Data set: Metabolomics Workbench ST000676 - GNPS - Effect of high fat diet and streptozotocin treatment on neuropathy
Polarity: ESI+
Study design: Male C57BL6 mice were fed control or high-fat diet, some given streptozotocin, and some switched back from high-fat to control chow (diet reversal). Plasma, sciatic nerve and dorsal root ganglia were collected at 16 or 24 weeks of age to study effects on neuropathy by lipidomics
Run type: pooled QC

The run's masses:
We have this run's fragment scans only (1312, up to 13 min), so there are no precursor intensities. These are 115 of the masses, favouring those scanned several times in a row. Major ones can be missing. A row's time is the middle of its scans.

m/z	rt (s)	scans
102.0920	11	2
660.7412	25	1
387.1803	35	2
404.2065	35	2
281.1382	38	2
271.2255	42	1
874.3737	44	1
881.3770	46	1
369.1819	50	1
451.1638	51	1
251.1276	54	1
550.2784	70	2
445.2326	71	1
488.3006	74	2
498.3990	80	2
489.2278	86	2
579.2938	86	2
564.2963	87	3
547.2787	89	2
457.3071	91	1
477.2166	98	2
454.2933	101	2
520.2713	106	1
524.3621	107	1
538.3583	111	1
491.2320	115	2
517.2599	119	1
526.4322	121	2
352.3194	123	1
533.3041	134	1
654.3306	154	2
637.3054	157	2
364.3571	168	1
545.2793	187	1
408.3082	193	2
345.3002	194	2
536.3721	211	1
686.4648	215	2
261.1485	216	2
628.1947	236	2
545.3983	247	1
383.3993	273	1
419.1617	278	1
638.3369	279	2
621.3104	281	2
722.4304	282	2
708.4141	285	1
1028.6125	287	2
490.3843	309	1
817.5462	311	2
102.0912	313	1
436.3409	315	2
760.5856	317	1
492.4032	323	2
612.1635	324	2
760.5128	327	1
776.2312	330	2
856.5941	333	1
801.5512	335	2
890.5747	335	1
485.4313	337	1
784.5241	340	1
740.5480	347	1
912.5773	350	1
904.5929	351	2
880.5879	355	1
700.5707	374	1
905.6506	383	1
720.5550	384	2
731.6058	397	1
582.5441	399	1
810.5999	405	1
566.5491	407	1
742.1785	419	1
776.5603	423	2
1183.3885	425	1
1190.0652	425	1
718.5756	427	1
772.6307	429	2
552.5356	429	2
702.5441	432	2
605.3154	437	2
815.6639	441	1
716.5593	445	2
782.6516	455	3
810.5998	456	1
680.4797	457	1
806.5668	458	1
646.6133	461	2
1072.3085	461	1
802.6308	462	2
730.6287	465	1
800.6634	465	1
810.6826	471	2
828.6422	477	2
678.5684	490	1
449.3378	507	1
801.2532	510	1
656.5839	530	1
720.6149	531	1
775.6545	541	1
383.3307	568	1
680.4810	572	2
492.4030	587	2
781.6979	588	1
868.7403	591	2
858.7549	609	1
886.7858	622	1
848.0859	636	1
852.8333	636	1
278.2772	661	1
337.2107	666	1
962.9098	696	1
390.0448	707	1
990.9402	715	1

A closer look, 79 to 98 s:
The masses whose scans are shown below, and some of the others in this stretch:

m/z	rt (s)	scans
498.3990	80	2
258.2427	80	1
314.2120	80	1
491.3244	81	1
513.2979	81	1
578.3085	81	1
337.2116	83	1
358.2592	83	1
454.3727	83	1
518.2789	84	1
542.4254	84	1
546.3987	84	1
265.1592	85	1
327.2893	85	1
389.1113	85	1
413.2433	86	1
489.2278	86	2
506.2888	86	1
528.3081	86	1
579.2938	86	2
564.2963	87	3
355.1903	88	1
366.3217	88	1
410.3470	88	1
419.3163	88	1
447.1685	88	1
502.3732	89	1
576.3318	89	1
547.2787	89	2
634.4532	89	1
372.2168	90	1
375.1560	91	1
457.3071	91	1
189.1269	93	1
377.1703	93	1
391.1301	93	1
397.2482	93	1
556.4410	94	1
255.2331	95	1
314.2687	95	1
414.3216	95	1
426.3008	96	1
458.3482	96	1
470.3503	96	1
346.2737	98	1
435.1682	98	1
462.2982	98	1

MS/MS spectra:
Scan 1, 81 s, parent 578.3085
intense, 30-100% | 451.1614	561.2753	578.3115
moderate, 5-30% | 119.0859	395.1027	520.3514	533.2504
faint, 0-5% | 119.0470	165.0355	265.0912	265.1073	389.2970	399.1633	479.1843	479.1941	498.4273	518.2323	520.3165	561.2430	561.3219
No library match. Formula: undetermined. Precursor loses C2H7N to 533.2504. By mass alone: 119.0859 C9H11+.

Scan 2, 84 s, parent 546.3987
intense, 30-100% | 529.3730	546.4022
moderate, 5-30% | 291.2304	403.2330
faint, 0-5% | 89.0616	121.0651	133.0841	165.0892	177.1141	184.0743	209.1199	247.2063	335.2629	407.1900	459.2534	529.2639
C29H56NO8+; most likely C29H52O8 as [M+NH4]+. No structure assigned. Confidence 0.98. Likely class: Benzene and substituted derivatives.
Possible structures for C29H52O8 [M+NH4]+ (probability):
  CCCCCCC(C)(C)c1ccc(OCCOCCOCCOCCOCCOCCOCCO)cc1 31%
  CCCCCCCCCc1ccc(OCCOCCOCCOCCOCCOCCOCCO)cc1 15%
  CCC(C)CCC(CC)c1ccc(OCCOCCOCCOCCOCCOCCOCCO)cc1 5%
  CC(C)CCCCCCc1ccc(OCCOCCOCCOCCOCCOCCOCCO)cc1 4%
  other 45%
Fragment ions:
  546.4022 precursor
  529.3730 C29H53O8+ loss of NH3
  403.2330 C20H35O8+ loss of C9H21N
  291.2304 C19H31O2+
  247.2063 C17H27O+

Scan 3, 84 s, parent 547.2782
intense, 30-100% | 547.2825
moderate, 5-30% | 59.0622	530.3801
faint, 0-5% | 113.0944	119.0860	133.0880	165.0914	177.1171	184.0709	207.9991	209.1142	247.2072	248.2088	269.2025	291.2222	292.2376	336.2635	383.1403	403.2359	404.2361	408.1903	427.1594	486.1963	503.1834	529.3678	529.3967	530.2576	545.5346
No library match. Formula: undetermined. By mass alone: 165.0914 C10H13O2+, 119.0860 C9H11+.

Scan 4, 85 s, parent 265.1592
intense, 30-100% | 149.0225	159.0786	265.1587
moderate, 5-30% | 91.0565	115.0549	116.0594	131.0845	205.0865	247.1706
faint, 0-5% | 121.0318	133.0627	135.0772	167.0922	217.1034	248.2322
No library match. Formula: undetermined. By mass alone: 131.0845 C10H11+, 115.0549 C9H7+.

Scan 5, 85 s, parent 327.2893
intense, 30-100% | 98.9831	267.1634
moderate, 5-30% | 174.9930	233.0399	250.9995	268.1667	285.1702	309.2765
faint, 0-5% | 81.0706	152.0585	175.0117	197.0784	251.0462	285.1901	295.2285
Ion formula probably C20H39O3+. Another ion of the same compound would help confirm this.

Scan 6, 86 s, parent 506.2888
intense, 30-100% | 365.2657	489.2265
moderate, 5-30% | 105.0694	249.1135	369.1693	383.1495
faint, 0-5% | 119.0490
Ion formula probably C24H45NO8P+. Another ion of the same compound would help confirm this.

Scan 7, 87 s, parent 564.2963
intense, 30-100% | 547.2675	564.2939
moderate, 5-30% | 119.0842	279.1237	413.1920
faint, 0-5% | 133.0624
Ion formula probably C33H42NO7+. Confidence 0.57.
Fragment ions:
  564.2939 precursor
  547.2675 C33H39O7+ loss of NH3
  279.1237 C15H19O5+

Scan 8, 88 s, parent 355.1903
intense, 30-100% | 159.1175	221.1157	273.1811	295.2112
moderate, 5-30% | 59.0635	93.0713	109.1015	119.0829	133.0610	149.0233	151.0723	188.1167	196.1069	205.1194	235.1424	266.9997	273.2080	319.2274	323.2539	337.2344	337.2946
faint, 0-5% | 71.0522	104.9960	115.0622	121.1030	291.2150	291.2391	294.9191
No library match. Formula: undetermined. By mass alone: 159.1175 C12H15+, 109.1015 C8H13+.

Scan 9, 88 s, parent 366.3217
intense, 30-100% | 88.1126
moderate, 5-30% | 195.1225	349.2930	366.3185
Ion formula probably C19H44NO5+. Confidence 0.55.
Fragment ions:
  366.3185 precursor
  349.2930 C19H41O5+ loss of NH3
  195.1225 C8H19O5+ loss of C11H25N

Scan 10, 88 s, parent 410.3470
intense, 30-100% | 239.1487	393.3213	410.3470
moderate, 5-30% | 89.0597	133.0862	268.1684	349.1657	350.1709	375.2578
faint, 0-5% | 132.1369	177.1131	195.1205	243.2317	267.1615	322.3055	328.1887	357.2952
C21H48NO6+; most likely C21H44O6 as [M+NH4]+. No structure assigned. Confidence 0.92. Likely class: Organooxygen compounds. This scan alone may not settle the call.
Possible structures for C21H44O6 [M+NH4]+ (probability):
  2-[2-[2-[2-(2-undecoxyethoxy)ethoxy]ethoxy]ethoxy]ethanol, CCCCCCCCCCCOCCOCCOCCOCCOCCO 42%
  CCCCCCCC(C)CCOCCOCCOCCOCCOCCO 3%
  CC(C)CCCCCCCCOCCOCCOCCOCCOCCO 3%
  other 52%
Fragment ions:
  410.3470 precursor
  393.3213 C21H45O6+ loss of NH3
  239.1487 C10H23O6+ loss of C11H25N

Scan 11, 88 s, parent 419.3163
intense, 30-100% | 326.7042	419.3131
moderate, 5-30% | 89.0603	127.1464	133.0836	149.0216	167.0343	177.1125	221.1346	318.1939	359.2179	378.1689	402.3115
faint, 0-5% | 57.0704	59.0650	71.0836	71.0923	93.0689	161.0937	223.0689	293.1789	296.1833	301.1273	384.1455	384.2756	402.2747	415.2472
Ion formula probably C26H43O4+. This scan alone may not settle the call.

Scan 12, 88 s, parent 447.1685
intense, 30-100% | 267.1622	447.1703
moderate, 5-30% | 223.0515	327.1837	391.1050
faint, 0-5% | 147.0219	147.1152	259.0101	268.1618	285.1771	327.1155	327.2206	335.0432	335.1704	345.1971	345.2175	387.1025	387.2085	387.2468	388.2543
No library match. Candidate ion formulas, none certain: C22H28N2O6P+ 0.33. Precursor loses C4H8 to 391.1050.

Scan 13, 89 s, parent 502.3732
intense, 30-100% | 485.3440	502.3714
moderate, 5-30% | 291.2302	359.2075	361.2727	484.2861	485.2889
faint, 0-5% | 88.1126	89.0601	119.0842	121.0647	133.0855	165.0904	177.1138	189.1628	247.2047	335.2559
Tentatively CCCCCCCCCc1ccc(OCCOCCOCCOCCOCCOCCO)cc1 or a related isomer (C27H48O7, [M+NH4]+). Confidence 0.52.
Possible structures for C27H48O7 [M+NH4]+ (probability):
  CCCCCCCCCc1ccc(OCCOCCOCCOCCOCCOCCO)cc1 37%
  CCCCCCC(C)(C)c1ccc(OCCOCCOCCOCCOCCOCCO)cc1 5%
  CCC(C)CCC(CC)c1ccc(OCCOCCOCCOCCOCCOCCO)cc1 4%
  CCCCCC(C)(CC)c1ccc(OCCOCCOCCOCCOCCOCCO)cc1 3%
  other 51%
Fragment ions:
  502.3714 precursor
  485.3440 C27H49O7+ loss of NH3
  359.2075 C18H31O7+ loss of C9H21N
  247.2047 C17H27O+
  189.1628 C14H21+
  165.0904 C10H13O2+

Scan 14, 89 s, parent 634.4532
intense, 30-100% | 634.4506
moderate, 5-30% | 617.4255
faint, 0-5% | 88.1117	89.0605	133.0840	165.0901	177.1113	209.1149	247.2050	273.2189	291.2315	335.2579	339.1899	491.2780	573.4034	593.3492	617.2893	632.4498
Tentatively Nonoxynol-9, CCCCCCCCCc1ccc(OCCOCCOCCOCCOCCOCCOCCOCCOCCO)cc1 (C33H60O10, [M+NH4]+). Confidence 0.54. Likely class: Phenol ethers.
Possible structures for C33H60O10 [M+NH4]+ (probability):
  Nonoxynol-9, CCCCCCCCCc1ccc(OCCOCCOCCOCCOCCOCCOCCOCCOCCO)cc1 54%
  CCC(C)CCC(CC)c1ccc(OCCOCCOCCOCCOCCOCCOCCOCCOCCO)cc1 7%
  CCC(C)CC(C)(CC)c1ccc(OCCOCCOCCOCCOCCOCCOCCOCCOCCO)cc1 6%
  CCCCCCC(C)(C)c1ccc(OCCOCCOCCOCCOCCOCCOCCOCCOCCO)cc1 4%
  other 29%
Fragment ions:
  634.4506 precursor
  617.4255 C33H61O10+ loss of NH3
  335.2579 C21H35O3+
  291.2315 C19H31O2+
  247.2050 C17H27O+
  177.1113 C8H17O4+
  89.0605 C4H9O2+

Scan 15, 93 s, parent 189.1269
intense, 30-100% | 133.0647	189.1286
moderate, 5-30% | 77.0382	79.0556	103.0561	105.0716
Ion formula probably C13H17O+. Another ion of the same compound would help confirm this. Confidence 0.66.
Fragment ions:
  189.1286 precursor
  133.0647 C9H9O+ loss of C4H8
  77.0382 C6H5+ loss of C7H12O

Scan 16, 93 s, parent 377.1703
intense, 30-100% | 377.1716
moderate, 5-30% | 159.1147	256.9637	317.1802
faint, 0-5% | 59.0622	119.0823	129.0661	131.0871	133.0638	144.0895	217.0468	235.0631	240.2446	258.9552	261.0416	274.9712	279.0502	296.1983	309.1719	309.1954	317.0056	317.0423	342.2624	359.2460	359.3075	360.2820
Ion formula probably C22H26NaO4+. Another ion of the same compound would help confirm this.

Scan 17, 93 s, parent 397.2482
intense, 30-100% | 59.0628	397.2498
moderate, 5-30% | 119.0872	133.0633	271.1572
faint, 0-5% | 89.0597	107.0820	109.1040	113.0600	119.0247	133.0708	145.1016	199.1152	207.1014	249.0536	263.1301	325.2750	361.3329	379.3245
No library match. Formula: undetermined. By mass alone: 145.1016 C11H13+, 89.0597 C4H9O2+.

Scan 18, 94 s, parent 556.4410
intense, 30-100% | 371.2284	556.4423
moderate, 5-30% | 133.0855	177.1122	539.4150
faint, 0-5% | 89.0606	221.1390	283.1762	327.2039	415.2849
[M+NH4]+ of C28H58O9; probably Octaethylene glycol monododecyl ether, CCCCCCCCCCCCOCCOCCOCCOCCOCCOCCOCCOCCO or a near isomer. Confidence 0.71. Likely class: Organooxygen compounds.
Fragment ions:
  556.4423 precursor
  539.4150 C28H59O9+ loss of NH3
  371.2284 C16H35O9+ loss of C12H27N
  283.1762 C12H27O7+
  177.1122 C8H17O4+
  133.0855 C6H13O3+

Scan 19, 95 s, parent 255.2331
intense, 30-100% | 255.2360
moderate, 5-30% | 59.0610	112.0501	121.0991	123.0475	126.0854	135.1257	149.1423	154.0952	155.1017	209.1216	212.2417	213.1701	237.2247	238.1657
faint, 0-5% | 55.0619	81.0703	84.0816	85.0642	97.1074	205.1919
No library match. Formula: undetermined. By mass alone: 81.0703 C6H9+.

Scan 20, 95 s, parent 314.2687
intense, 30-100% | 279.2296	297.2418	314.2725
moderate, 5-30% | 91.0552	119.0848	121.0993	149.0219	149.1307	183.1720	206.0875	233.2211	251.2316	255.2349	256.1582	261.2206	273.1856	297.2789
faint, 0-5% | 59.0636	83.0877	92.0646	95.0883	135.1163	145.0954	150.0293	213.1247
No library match. Formula: undetermined. Precursor loses NH3 to 297.2418.

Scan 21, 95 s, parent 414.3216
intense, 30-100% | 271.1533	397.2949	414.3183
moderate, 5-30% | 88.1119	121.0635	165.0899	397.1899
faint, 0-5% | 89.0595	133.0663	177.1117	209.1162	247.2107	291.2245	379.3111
C23H44NO5+; most likely C23H40O5 as [M+NH4]+. No structure assigned. This scan alone may not settle the call. Confidence 0.91.
Possible structures for C23H40O5 [M+NH4]+ (probability):
  CCCCCCC(C)(C)c1ccc(OCCOCCOCCOCCO)cc1 37%
  nonoxynol 4, CCCCCCCCCc1ccc(OCCOCCOCCOCCO)cc1 9%
  other 54%
Fragment ions:
  414.3183 precursor
  397.2949 C23H41O5+ loss of NH3
  271.1533 C14H23O5+ loss of C9H21N
  209.1162 C12H17O3+
  165.0899 C10H13O2+

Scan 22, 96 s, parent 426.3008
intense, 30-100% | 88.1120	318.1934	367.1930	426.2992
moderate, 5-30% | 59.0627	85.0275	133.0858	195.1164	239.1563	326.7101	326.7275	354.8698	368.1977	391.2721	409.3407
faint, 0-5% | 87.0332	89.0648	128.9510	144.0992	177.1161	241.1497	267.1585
Composition C27H40NO3+; not identified further. This scan alone may not settle the call.

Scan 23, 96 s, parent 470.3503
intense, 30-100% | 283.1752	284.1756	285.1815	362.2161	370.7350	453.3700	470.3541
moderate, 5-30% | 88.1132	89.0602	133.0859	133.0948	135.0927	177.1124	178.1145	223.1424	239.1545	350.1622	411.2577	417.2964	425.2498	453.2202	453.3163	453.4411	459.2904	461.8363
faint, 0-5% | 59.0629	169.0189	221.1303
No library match. Formula: undetermined. By mass alone: 133.0859 C6H13O3+, 89.0602 C4H9O2+.

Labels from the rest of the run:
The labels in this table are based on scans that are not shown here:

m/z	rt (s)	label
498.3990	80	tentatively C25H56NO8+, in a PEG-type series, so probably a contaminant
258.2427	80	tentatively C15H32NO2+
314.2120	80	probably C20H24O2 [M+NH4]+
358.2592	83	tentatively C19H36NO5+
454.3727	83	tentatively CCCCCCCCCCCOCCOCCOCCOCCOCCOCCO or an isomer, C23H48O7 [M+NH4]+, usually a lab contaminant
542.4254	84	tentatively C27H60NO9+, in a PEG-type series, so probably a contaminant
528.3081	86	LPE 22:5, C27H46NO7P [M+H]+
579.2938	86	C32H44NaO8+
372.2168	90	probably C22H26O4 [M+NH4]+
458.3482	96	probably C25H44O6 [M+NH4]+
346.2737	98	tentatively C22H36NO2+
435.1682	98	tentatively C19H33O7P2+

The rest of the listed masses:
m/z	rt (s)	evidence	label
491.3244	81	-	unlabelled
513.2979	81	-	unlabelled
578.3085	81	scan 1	unlabelled
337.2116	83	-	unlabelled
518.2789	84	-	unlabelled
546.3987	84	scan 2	probably C29H52O8 [M+NH4]+
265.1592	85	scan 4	unlabelled
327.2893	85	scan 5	tentatively C20H39O3+
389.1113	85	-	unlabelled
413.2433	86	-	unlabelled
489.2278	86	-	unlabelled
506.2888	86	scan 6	tentatively C24H45NO8P+
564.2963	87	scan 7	tentatively C33H42NO7+
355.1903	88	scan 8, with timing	probably [M+H]+ of the molecule that gives 372.2168 (C22H26O4)
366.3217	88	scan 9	tentatively C19H44NO5+, in a PEG-type series, so probably a contaminant
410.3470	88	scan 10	probably C21H44O6 [M+NH4]+, in a PEG-type series, so probably a contaminant
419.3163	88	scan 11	tentatively C26H43O4+
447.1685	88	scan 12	unlabelled
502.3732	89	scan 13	tentatively CCCCCCCCCc1ccc(OCCOCCOCCOCCOCCOCCO)cc1 or an isomer, C27H48O7 [M+NH4]+, usually a lab contaminant
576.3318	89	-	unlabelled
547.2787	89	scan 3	unlabelled
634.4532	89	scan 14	tentatively Nonoxynol-9, C33H60O10 [M+NH4]+, usually a lab contaminant
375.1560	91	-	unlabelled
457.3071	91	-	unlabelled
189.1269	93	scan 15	tentatively C13H17O+
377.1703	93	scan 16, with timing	probably [M+Na]+ of the molecule that gives 372.2168 (C22H26O4)
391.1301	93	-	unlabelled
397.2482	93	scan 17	unlabelled
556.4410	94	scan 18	likely Octaethylene glycol monododecyl ether or an isomer, C28H58O9 [M+NH4]+, usually a lab contaminant
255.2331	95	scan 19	unlabelled
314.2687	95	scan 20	unlabelled
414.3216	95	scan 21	probably C23H40O5 [M+NH4]+
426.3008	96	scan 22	probably C27H40NO3+
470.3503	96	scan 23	unlabelled
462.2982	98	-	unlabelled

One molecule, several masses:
- At 90 s, 3 masses probably come from one molecule, C22H26O4: 372.2168 [M+NH4]+, 355.1903 [M+H]+ and 377.1703 [M+Na]+.